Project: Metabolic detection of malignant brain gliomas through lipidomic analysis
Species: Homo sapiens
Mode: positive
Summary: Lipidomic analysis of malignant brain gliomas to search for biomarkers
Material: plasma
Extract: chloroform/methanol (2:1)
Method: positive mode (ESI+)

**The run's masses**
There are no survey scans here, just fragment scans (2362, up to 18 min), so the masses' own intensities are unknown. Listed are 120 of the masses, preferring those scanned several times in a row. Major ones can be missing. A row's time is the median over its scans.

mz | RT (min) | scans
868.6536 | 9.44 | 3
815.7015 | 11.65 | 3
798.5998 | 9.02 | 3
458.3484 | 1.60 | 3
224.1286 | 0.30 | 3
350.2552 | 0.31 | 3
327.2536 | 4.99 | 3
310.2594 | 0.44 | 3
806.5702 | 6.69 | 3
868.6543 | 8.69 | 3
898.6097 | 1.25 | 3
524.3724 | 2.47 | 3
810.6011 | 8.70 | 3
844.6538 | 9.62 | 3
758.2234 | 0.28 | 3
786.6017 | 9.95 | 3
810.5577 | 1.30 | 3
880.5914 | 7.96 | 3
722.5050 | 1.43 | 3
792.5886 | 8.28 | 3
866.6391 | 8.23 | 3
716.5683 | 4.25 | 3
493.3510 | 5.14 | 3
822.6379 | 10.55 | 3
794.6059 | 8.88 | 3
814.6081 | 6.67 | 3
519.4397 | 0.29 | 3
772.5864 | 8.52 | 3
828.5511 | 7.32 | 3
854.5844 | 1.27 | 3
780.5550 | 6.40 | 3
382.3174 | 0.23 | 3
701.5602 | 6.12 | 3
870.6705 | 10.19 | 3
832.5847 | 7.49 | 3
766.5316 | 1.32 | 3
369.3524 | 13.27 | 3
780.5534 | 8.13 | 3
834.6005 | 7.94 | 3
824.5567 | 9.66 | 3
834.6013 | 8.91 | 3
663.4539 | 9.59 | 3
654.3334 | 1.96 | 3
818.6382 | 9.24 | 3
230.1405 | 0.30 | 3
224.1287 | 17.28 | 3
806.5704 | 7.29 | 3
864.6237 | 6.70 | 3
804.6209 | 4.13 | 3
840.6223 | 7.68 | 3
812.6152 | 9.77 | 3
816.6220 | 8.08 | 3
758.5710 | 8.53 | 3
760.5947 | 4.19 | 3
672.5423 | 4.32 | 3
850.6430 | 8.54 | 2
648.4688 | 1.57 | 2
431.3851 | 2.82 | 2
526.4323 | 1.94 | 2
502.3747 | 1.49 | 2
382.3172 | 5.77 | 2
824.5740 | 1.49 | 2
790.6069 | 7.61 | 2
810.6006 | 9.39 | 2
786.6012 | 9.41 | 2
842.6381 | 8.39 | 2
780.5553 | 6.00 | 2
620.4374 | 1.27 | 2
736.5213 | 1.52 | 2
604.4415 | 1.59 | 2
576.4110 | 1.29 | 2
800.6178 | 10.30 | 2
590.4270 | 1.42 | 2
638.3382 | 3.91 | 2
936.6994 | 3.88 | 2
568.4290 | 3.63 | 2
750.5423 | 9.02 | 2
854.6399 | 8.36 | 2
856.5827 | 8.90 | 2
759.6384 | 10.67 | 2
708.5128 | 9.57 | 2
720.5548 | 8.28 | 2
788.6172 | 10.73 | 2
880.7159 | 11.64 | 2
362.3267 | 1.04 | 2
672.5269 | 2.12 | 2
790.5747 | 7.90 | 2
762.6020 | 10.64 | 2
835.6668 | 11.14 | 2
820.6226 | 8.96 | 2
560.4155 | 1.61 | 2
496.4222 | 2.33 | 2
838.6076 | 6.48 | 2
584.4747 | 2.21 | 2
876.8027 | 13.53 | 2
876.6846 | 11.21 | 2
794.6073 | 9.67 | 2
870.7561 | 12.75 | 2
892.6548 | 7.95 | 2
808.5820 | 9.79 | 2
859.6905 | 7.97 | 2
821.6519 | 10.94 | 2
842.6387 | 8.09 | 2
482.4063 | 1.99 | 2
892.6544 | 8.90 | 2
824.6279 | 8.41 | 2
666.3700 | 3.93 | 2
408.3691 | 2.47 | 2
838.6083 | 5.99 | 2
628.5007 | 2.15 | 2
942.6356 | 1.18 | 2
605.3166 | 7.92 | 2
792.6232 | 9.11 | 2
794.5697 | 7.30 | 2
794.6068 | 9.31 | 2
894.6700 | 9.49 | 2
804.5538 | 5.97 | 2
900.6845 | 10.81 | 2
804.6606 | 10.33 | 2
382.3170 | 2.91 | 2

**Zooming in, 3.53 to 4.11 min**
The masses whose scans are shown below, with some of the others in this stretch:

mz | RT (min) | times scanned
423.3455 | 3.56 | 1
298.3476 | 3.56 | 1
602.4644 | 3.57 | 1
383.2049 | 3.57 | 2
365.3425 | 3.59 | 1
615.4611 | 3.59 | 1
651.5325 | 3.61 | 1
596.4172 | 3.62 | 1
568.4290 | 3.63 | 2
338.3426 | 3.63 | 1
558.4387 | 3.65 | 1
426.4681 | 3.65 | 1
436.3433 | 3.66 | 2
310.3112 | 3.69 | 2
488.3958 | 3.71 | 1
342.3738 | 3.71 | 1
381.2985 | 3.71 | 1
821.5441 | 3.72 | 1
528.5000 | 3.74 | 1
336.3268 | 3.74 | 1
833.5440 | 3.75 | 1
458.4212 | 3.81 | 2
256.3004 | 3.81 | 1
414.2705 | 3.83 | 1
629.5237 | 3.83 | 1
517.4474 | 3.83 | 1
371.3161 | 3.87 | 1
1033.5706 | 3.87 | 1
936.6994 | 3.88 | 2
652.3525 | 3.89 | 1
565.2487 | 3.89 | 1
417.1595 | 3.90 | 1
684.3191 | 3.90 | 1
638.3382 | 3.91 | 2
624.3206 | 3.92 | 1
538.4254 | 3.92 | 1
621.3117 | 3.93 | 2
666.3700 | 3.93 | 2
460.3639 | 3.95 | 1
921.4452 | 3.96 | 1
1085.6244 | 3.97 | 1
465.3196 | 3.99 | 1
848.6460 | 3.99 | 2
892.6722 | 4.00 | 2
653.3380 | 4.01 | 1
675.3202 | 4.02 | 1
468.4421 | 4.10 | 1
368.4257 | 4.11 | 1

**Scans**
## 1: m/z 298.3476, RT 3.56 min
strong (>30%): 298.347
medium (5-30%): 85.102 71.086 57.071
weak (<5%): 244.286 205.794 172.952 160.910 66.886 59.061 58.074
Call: Ion formula C20H44N+; adduct and structure open. Estimated probability 1.00.
Peak formulas, by exact mass: 298.347 C20H44N+ precursor; 85.102 C6H13+; 71.086 C5H11+; 57.071 C4H9+

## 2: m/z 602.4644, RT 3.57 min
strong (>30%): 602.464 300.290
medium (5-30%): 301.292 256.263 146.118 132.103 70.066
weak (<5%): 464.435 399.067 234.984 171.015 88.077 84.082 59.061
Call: Small ions: 132.103 C6H14NO2+, 70.066 C4H8N+.

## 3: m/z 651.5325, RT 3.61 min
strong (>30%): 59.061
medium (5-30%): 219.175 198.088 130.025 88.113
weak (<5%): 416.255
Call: Small ions: 88.113 C5H14N+, 59.061 C2H7N2+.

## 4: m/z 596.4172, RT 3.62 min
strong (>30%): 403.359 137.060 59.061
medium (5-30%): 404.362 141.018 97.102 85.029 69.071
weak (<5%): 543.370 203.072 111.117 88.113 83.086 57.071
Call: Ion C33H58NO8+, likely [M+NH4]+ of C33H54O8; structure open. Estimated probability 0.97.
Peak formulas, by exact mass: 403.359 C27H47O2+ loss of C6H11NO6; 141.018 C6H5O4+; 137.060 C8H9O2+; 97.102 C7H13+; 85.029 C4H5O2+; 69.071 C5H9+; 57.071 C4H9+

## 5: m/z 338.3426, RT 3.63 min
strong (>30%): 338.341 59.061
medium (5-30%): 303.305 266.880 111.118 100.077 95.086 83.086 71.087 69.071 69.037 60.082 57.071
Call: Small ions: 111.118 C8H15+, 100.077 C5H10NO+, 95.086 C7H11+, 83.086 C6H11+, 71.087 C5H11+, 69.071 C5H9+, 60.082 C3H10N+, 59.061 C2H7N2+, 57.071 C4H9+.

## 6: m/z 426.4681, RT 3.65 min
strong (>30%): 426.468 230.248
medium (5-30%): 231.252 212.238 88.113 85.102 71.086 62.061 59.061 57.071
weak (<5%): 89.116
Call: Ion formula C28H60NO+; adduct and structure open. Estimated probability 0.94.
Peak formulas, by exact mass: 426.468 C28H60NO+ precursor; 230.248 C14H32NO+ loss of C14H28; 212.238 C14H30N+; 88.113 C5H14N+; 85.102 C6H13+; 71.086 C5H11+; 62.061 C2H8NO+; 57.071 C4H9+

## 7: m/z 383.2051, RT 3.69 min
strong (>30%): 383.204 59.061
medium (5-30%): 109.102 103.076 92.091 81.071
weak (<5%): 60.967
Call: Ion formula probably C18H32NaO7+. A better scan would help confirm this. Some main peaks are unassigned, so the spectrum may be mixed.

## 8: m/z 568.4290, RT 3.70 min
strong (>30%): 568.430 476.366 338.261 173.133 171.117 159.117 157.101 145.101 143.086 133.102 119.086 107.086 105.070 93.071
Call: Candidate ion formulas, none certain: C36H59NO2P+, score 0.14. Small ions: 173.133 C13H17+, 171.117 C13H15+, 157.101 C12H13+, 145.101 C11H13+, 143.086 C11H11+, 133.102 C10H13+, 119.086 C9H11+, 107.086 C8H11+, 105.070 C8H9+, 93.071 C7H9+.

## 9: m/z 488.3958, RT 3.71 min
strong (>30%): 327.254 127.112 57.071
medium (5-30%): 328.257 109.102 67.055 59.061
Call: Ion formula probably C27H54NO6+.
Peak formulas, by exact mass: 327.254 C19H35O4+ loss of C8H19NO2; 127.112 C8H15O+; 109.102 C8H13+; 67.055 C5H7+; 57.071 C4H9+

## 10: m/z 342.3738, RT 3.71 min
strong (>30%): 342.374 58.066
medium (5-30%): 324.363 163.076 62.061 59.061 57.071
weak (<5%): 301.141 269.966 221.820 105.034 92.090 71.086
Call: Ion formula C22H48NO+; adduct and structure open. Estimated probability 0.97.
Peak formulas, by exact mass: 342.374 C22H48NO+ precursor; 324.363 C22H46N+ loss of H2O; 71.086 C5H11+; 62.061 C2H8NO+; 58.066 C3H8N+; 57.071 C4H9+

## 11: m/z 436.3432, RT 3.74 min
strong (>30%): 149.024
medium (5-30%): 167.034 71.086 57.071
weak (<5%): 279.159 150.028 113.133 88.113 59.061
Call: Ion C26H46NO4+, likely [M+NH4]+ of C26H42O4; structure open. Estimated probability 0.93.
Possible structures for C26H42O4 [M+NH4]+ (probability): Dinonyl phthalate, CCCCCCCCCOC(=O)c1ccccc1C(=O)OCCCCCCCCC (0.11); Octyl decyl phthalate, CCCCCCCCCCOC(=O)c1ccccc1C(=O)OCCCCCCCC (0.05); 1-O-heptyl 2-O-undecyl benzene-1,2-dicarboxylate, CCCCCCCCCCCOC(=O)c1ccccc1C(=O)OCCCCCCC (0.04); bis(2-ethylheptyl) benzene-1,2-dicarboxylate, CCCCCC(CC)COC(=O)c1ccccc1C(=O)OCC(CC)CCCCC (0.03); other (0.77)
Peak formulas, by exact mass: 167.034 C8H7O4+; 149.024 C8H5O3+; 71.086 C5H11+; 57.071 C4H9+

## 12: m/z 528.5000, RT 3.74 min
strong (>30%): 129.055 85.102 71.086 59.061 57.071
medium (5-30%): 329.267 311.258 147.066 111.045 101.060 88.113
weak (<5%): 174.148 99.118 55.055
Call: Ion C32H66NO4+, likely [M+NH4]+ of C32H62O4; structure open. Estimated probability 0.91. Class: Fatty Acyls.
Possible structures for C32H62O4 [M+NH4]+ (probability): bis(11-methyldodecyl) hexanedioate, CC(C)CCCCCCCCCCOC(=O)CCCCC(=O)OCCCCCCCCCCC(C)C (0.16); ditridecyl hexanedioate, CCCCCCCCCCCCCOC(=O)CCCCC(=O)OCCCCCCCCCCCCC (0.12); other (0.72)
Peak formulas, by exact mass: 147.066 C6H11O4+; 129.055 C6H9O3+; 111.045 C6H7O2+; 101.060 C5H9O2+; 99.118 C7H15+; 85.102 C6H13+; 71.086 C5H11+; 57.071 C4H9+

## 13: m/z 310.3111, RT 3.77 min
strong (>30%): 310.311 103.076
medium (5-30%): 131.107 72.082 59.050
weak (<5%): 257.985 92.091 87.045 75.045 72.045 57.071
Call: Ion formula C20H40NO+; adduct and structure open. A better scan would help confirm this.

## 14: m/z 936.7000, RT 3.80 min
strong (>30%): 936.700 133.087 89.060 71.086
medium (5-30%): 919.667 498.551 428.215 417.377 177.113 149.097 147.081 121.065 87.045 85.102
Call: Small ions: 133.087 C6H13O3+, 89.060 C4H9O2+, 87.045 C4H7O2+, 85.102 C6H13+, 71.086 C5H11+. Commonly read as 133.087 (polyethylene glycol unit), 89.060 (polyethylene glycol unit), though other structures fit.

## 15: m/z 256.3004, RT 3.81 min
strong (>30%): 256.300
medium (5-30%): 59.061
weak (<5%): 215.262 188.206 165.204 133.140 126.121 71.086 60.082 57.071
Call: Ion formula C17H38N+; adduct and structure open.

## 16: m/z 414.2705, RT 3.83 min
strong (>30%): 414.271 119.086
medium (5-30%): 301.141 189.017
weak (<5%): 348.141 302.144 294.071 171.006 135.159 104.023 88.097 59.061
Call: Ion formula probably C24H38NaO4+. The selected precursor is its M+1 isotope peak. Estimated probability 0.86.

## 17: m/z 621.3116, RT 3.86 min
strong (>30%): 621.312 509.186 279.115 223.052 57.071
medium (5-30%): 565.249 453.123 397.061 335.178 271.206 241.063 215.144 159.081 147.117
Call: Level 3: related to the [M+H]+ ion of Bis (2,4-di-tert-butylphenyl) pentaerythritol diphosphite, CC(C)(C)c1ccc(OP2OCC3(CO2)COP(Oc2ccc(C(C)(C)C)cc2C(C)(C)C)OC3)c(C(C)(C)C)c1, with +O (+15.9949 Da). That gives C33H50O7P2 ([M+H]+). Treat the relationship as a lead only.
Peak formulas, by exact mass: 621.312 C33H51O7P2+ precursor; 509.186 C25H35O7P2+ loss of C8H16; 453.123 C21H27O7P2+ loss of C12H24; 279.115 C15H20O3P+; 271.206 C19H27O+; 241.063 C11H14O4P+; 223.052 C11H12O3P+; 215.144 C15H19O+; 159.081 C11H11O+; 147.117 C11H15+; 57.071 C4H9+

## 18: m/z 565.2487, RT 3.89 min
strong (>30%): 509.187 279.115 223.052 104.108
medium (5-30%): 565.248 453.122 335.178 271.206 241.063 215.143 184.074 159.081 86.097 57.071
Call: Neutral losses: C4H8 to 509.187. Small ions: 104.108 C5H14NO+, 86.097 C5H12N+, 57.071 C4H9+. Commonly read as 104.108 (choline), though other structures fit.

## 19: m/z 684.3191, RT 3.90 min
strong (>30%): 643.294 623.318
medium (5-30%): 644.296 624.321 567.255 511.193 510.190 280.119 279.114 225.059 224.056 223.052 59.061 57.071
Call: Small ions: 59.061 C2H7N2+, 57.071 C4H9+.

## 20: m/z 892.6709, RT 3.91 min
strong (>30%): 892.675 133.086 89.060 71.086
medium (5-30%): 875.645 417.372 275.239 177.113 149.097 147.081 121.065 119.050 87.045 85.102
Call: Ion C48H94NO13+, likely [M+NH4]+ of C48H90O13; structure open. Estimated probability 0.90.
Peak formulas, by exact mass: 892.675 C48H94NO13+ precursor; 275.239 C19H31O+; 149.097 C10H13O+; 147.081 C10H11O+; 121.065 C8H9O+; 119.050 C8H7O+; 87.045 C4H7O2+; 85.102 C6H13+; 71.086 C5H11+

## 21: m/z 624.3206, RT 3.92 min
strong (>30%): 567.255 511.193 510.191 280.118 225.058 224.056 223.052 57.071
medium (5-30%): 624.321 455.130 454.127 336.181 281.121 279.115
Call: Small ions: 57.071 C4H9+.

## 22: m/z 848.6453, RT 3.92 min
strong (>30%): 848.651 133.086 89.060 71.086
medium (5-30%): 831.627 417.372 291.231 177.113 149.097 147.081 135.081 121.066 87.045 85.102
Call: Tentatively CCCCCCCCCCCCCCCCCCc1ccc(OCCOCCOCCOCCOCCOCCOCCOCCOCCOCCOCCO)cc1 or a related isomer (C46H86O12, [M+NH4]+). Estimated probability 0.64.
Peak formulas, by exact mass: 848.651 C46H90NO12+ precursor; 831.627 C46H87O12+ loss of NH3; 149.097 C10H13O+; 147.081 C10H11O+; 135.081 C9H11O+; 121.066 C8H9O+; 87.045 C4H7O2+; 85.102 C6H13+; 71.086 C5H11+

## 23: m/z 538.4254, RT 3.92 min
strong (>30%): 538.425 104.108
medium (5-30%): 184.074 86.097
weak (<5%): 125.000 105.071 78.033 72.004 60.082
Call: Ion C28H61NO6P+, likely [M+H]+ of C28H60NO6P; structure open. Estimated probability 0.87.
Peak formulas, by exact mass: 538.425 C28H61NO6P+ precursor; 184.074 C5H15NO4P+; 104.108 C5H14NO+; 86.097 C5H12N+

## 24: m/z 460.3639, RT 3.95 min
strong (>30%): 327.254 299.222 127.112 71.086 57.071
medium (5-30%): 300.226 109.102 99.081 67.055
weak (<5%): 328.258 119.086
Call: Ion formula C25H50NO6+; adduct and structure open. Estimated probability 1.00. Class: Glycerolipids.
Peak formulas, by exact mass: 327.254 C19H35O4+ loss of C6H15NO2; 299.222 C17H31O4+ loss of C8H19NO2; 127.112 C8H15O+; 109.102 C8H13+; 99.081 C6H11O+; 71.086 C5H11+; 67.055 C5H7+; 57.071 C4H9+

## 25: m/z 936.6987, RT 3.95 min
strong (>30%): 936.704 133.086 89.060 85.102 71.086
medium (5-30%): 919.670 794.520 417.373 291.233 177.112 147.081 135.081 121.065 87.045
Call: Small ions: 89.060 C4H9O2+, 87.045 C4H7O2+, 85.102 C6H13+, 71.086 C5H11+. Commonly read as 89.060 (polyethylene glycol unit), though other structures fit.

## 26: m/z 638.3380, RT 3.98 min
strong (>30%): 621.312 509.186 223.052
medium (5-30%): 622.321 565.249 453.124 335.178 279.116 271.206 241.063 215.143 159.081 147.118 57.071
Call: Comes out with scan 17, and together they fit one molecule, C33H50O7P2, as [M+H]+ there and [M+NH4]+ here. [M+NH4]+ of C33H50O7P2; best candidate, uncertain: CC(C)(C)c1ccc(OP2OCC3(CO2)COP(=O)(Oc2ccc(C(C)(C)C)cc2C(C)(C)C)OC3)c(C(C)(C)C)c1. Estimated probability 0.55.
Possible structures for C33H50O7P2 [M+NH4]+ (probability): CC(C)(C)c1ccc(OP2OCC3(CO2)COP(=O)(Oc2ccc(C(C)(C)C)cc2C(C)(C)C)OC3)c(C(C)(C)C)c1 (0.55); other (0.45)
Peak formulas, by exact mass: 622.321 C33H52O7P2+•; 621.312 C33H51O7P2+ loss of NH3; 565.249 C29H43O7P2+ loss of C4H11N; 509.186 C25H35O7P2+ loss of C8H19N; 453.124 C21H27O7P2+ loss of C12H27N; 279.116 C15H20O3P+; 271.206 C19H27O+; 241.063 C11H14O4P+; 223.052 C11H12O3P+; 159.081 C11H11O+; 147.118 C11H15+; 57.071 C4H9+

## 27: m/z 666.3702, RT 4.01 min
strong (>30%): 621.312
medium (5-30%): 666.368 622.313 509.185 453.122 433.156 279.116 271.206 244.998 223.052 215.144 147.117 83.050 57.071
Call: Small ions: 147.117 C11H15+, 83.050 C5H7O+, 57.071 C4H9+.

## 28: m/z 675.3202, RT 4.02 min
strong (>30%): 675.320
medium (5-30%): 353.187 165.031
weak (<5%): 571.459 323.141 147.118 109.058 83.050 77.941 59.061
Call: Small ions: 147.118 C11H15+, 83.050 C5H7O+, 59.061 C2H7N2+.

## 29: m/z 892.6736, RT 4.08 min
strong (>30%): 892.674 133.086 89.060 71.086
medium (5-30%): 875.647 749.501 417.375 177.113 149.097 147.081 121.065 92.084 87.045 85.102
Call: Ion C48H94NO13+, likely [M+NH4]+ of C48H90O13; structure open. Estimated probability 0.90.
Peak formulas, by exact mass: 892.674 C48H94NO13+ precursor; 875.647 C48H91O13+ loss of NH3; 417.375 C28H49O2+; 149.097 C10H13O+; 147.081 C10H11O+; 121.065 C8H9O+; 87.045 C4H7O2+; 85.102 C6H13+; 71.086 C5H11+

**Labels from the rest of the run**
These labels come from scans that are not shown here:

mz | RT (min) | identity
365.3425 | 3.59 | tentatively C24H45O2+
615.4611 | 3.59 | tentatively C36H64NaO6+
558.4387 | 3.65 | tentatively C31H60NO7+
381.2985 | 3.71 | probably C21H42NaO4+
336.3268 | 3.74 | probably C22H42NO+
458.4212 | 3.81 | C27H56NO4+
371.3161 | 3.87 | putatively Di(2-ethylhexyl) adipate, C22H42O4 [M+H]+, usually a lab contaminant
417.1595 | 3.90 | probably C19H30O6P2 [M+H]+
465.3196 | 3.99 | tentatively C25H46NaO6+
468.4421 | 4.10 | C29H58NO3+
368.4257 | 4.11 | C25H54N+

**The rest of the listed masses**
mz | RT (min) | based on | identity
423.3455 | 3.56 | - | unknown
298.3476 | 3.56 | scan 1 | C20H44N+
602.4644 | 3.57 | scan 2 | unknown
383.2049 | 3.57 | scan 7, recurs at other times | tentatively C18H32NaO7+ (the spectrum may be mixed) (perhaps background, or a peak's tail)
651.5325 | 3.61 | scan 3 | unknown
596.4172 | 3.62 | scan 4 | probably C33H54O8 [M+NH4]+
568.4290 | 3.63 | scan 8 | unknown
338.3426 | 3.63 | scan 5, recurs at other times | unknown (perhaps background, or a peak's tail)
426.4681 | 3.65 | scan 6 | C28H60NO+
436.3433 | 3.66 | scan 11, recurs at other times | probably C26H42O4 [M+NH4]+ (perhaps background, or a peak's tail)
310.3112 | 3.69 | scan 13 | probably C20H40NO+
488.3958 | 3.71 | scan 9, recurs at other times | tentatively C27H54NO6+ (perhaps background, or a peak's tail)
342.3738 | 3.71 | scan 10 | C22H48NO+
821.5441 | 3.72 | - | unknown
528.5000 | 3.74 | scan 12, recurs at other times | probably C32H62O4 [M+NH4]+ (perhaps background, or a peak's tail)
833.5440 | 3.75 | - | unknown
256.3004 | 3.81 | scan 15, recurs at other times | probably C17H38N+ (perhaps background, or a peak's tail)
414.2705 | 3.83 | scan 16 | perhaps an isotope peak of C24H38NaO4+
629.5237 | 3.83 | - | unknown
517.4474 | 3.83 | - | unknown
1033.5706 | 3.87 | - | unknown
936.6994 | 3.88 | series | probably a PEG-type polymer or detergent, one of a series 44.026 Da apart in neutral mass
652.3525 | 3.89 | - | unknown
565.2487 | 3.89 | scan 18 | unknown
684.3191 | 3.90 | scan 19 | unknown
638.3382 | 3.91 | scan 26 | tentatively CC(C)(C)c1ccc(OP2OCC3(CO2)COP(=O)(Oc2ccc(C(C)(C)C)cc2C(C)(C)C)OC3)c(C(C)(C)C)c1, C33H50O7P2 [M+NH4]+, usually a lab contaminant
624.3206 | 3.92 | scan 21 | unknown
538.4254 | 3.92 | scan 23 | probably C28H60NO6P [M+H]+
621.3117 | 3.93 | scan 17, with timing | probably [M+H]+ of the molecule that gives 638.3382 (C33H50O7P2), usually a lab contaminant
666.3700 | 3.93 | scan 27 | unknown
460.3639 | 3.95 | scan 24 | C25H50NO6+
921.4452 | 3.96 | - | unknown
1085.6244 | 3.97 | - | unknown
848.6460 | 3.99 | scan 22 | tentatively CCCCCCCCCCCCCCCCCCc1ccc(OCCOCCOCCOCCOCCOCCOCCOCCOCCOCCOCCO)cc1 or an isomer, C46H86O12 [M+NH4]+, usually a lab contaminant
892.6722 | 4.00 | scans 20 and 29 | probably C48H90O13 [M+NH4]+, in a PEG-type series, so probably a contaminant
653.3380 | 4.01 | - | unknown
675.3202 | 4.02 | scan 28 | unknown

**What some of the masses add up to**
- At 3.91 min, 2 masses probably come from one molecule, tentatively CC(C)(C)c1ccc(OP2OCC3(CO2)COP(=O)(Oc2ccc(C(C)(C)C)cc2C(C)(C)C)OC3)c(C(C)(C)C)c1 (C33H50O7P2), usually a lab contaminant: 638.3382 [M+NH4]+ and 621.3117 [M+H]+.